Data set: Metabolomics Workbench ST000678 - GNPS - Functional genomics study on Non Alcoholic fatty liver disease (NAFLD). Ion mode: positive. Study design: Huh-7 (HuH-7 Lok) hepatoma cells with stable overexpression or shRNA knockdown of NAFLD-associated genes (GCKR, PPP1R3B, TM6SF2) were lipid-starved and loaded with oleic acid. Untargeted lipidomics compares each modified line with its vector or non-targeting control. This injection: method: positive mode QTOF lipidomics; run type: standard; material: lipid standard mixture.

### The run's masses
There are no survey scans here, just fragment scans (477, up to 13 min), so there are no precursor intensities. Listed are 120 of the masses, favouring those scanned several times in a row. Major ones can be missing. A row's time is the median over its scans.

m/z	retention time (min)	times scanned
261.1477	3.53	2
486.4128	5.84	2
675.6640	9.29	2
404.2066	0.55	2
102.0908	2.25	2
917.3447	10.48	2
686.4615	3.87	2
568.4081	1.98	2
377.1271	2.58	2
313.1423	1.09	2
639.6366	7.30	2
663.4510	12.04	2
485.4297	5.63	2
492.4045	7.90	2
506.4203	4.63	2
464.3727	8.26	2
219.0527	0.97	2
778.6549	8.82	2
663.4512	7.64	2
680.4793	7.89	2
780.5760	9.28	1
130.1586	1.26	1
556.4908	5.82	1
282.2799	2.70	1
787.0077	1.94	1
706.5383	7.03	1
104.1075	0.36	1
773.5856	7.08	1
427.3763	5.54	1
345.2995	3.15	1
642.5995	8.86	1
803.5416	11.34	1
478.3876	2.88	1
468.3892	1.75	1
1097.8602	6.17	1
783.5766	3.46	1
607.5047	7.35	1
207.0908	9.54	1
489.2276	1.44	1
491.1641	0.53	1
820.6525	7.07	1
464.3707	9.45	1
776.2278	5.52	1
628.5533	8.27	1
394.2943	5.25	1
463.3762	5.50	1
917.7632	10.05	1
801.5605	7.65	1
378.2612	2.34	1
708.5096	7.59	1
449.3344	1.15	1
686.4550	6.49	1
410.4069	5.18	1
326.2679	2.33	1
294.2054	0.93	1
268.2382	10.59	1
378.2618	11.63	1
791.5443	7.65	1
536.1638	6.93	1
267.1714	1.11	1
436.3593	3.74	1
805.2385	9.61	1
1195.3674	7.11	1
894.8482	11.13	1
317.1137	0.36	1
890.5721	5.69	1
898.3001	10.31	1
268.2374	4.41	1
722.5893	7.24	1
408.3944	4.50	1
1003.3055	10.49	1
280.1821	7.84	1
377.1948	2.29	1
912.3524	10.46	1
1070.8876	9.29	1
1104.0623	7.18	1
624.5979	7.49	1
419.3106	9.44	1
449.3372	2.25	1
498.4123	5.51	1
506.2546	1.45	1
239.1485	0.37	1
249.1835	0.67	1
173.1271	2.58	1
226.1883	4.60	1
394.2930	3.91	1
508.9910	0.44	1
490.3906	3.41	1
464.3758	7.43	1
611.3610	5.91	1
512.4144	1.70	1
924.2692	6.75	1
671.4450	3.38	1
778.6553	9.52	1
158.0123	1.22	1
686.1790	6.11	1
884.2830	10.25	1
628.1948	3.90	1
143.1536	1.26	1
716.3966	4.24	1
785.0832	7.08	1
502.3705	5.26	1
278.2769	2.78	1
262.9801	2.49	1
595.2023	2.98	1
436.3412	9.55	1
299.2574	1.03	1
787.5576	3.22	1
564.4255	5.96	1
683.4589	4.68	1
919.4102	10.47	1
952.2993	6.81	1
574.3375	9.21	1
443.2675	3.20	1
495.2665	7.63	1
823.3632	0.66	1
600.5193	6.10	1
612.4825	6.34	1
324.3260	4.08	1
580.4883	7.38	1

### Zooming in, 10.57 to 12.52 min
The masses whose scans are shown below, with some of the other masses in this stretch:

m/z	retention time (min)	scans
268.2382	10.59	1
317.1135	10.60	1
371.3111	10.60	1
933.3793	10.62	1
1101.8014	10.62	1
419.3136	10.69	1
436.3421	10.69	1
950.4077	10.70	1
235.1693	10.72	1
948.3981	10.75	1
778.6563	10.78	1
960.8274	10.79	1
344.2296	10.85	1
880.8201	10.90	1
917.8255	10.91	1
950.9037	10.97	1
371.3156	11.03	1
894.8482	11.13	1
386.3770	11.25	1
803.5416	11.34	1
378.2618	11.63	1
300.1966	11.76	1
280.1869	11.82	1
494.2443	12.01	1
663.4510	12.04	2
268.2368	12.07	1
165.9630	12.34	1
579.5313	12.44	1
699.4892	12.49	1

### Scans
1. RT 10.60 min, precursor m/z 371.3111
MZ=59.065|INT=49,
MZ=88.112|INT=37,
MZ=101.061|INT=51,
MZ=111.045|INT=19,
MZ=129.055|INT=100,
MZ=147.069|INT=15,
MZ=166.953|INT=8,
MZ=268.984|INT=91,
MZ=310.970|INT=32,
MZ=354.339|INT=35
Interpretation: Tentative composition C22H43O4+. A better scan would help confirm this.

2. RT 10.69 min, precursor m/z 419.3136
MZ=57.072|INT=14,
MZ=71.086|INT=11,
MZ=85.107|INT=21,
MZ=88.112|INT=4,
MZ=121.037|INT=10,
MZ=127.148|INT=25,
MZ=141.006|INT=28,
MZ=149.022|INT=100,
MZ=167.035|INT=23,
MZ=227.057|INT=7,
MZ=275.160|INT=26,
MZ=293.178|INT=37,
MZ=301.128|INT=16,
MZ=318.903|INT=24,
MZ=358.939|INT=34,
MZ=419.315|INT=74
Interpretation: Ion formula C26H43O4+; adduct and structure open. Estimated probability 0.98.
Assigned peaks:
71.086: C5H11+
127.148: C9H19+
149.022: C8H5O3+
167.035: C8H7O4+
293.178: C17H25O4+
419.315: precursor

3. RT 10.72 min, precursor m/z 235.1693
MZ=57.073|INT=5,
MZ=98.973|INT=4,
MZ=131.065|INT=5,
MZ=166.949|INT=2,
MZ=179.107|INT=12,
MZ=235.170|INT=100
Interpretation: Ion C15H23O2+, likely [M+H]+ of C15H22O2; structure open.

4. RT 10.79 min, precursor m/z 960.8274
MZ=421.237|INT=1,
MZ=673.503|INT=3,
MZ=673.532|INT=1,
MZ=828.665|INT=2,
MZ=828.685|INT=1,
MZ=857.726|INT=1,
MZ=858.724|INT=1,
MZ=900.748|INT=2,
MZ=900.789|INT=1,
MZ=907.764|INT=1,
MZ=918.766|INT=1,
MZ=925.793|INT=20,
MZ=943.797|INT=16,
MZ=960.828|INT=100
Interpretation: Losses from the precursor: NH3 to 943.797, H2O + NH3 to 925.793.

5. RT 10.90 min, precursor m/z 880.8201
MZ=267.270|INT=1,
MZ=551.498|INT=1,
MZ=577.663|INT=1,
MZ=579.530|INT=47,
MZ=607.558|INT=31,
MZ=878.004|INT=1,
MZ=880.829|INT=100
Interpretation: Ion formula C55H110NO6+; adduct and structure open. Estimated probability 1.00.
Assigned peaks:
579.530: C37H71O4+
880.829: precursor

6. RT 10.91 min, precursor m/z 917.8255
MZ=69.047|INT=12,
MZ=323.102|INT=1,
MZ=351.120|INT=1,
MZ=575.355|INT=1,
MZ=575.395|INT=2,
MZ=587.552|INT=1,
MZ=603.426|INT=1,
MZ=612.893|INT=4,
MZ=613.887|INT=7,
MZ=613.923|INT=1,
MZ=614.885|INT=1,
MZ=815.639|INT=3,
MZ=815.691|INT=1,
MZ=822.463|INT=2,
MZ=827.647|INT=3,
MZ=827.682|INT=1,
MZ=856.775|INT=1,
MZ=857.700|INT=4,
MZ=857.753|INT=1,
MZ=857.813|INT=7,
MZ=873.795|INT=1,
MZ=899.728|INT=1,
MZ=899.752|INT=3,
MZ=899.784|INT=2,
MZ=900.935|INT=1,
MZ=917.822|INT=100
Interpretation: Tentative composition C58H110NO6+. What was isolated is the M+1 isotope of that ion.

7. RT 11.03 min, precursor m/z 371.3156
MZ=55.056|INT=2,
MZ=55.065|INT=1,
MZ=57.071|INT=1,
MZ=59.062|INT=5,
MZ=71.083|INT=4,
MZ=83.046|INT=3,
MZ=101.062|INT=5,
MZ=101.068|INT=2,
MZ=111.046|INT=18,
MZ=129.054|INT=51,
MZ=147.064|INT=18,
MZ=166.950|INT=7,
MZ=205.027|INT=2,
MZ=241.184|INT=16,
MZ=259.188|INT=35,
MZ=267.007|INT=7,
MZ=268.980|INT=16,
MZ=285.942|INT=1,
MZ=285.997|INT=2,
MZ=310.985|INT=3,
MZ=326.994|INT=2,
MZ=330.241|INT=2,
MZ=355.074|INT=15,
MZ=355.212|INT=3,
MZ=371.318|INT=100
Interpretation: Ion C22H43O4+, likely [M+H]+ of C22H42O4; structure open. A better scan would help confirm this. Estimated probability 0.92.
Assigned peaks:
111.046: C6H7O2+
129.054: C6H9O3+
147.064: C6H11O4+
259.188: C14H27O4+
371.318: precursor

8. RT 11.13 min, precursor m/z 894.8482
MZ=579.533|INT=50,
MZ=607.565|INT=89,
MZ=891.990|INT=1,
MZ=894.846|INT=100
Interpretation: Ion C56H112NO6+, likely [M+NH4]+ of C56H108O6; structure open. Estimated probability 0.99.
Assigned peaks:
579.533: C37H71O4+
607.565: C39H75O4+
894.846: precursor

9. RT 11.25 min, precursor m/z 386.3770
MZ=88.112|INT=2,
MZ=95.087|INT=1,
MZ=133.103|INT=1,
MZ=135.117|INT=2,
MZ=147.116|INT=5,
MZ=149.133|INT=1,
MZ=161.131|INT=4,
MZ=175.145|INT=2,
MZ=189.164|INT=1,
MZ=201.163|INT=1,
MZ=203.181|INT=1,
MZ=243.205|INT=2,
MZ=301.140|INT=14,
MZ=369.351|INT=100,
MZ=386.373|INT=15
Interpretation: Ion formula C27H48N+; adduct and structure open. Estimated probability 1.00.
Assigned peaks:
147.116: C11H15+
369.351: C27H45+

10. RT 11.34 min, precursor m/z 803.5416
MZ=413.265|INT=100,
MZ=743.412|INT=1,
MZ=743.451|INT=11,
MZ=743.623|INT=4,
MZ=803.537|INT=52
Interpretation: Tentative composition C48H76NaO8+. Estimated probability 0.83.

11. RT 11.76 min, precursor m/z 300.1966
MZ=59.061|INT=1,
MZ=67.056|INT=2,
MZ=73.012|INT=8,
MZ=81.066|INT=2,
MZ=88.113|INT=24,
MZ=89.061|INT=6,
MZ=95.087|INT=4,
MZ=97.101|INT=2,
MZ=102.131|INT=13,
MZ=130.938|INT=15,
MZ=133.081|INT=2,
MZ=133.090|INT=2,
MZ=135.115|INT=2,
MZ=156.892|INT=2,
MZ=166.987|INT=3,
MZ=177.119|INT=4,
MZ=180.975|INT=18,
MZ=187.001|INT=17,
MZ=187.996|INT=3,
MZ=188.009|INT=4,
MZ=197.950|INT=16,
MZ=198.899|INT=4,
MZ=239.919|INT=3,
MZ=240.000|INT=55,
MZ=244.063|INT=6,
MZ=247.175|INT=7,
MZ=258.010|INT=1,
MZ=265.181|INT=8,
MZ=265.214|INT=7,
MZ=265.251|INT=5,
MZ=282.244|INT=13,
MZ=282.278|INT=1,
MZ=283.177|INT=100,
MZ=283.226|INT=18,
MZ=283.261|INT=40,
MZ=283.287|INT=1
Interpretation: By mass alone: 89.061 C4H9O2+, 88.113 C5H14N+.

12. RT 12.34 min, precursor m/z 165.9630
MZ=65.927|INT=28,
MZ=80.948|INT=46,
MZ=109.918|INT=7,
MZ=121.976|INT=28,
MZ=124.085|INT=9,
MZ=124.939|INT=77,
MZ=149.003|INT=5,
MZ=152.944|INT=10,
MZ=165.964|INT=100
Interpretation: Likely inorganic or metal-containing ion. Estimated probability 0.80.

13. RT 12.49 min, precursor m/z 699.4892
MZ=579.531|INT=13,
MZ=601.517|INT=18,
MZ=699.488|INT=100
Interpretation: Ion C37H73NaO8P+, likely [M+Na]+ of C37H73O8P; structure open. Estimated probability 0.99.
Assigned peaks:
579.531: C35H72NaO4+
601.517: C37H70NaO4+
699.488: precursor

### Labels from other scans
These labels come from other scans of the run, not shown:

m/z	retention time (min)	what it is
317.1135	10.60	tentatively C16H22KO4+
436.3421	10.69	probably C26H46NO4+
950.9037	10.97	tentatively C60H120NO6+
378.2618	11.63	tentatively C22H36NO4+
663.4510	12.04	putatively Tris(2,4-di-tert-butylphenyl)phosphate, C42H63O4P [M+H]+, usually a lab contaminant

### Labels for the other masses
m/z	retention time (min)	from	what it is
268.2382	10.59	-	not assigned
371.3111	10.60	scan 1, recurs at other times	tentatively C22H43O4+ (perhaps background, or a peak's tail)
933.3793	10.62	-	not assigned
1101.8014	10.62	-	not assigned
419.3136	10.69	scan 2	C26H43O4+
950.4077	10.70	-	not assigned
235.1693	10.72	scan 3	probably C15H22O2 [M+H]+
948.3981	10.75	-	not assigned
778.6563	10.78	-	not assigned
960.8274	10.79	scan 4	not assigned
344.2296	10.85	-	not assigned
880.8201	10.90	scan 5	C55H110NO6+
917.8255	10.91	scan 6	perhaps an isotope peak of C58H110NO6+
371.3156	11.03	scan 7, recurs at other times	probably C22H42O4 [M+H]+ (perhaps background, or a peak's tail)
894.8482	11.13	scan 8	probably C56H108O6 [M+NH4]+
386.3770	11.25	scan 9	C27H48N+
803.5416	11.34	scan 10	tentatively C48H76NaO8+
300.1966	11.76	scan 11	not assigned
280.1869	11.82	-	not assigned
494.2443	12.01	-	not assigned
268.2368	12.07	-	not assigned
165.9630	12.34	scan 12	probably an inorganic or metal-containing ion
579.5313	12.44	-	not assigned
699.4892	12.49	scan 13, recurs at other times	probably C37H73O8P [M+Na]+ (perhaps background, or a peak's tail)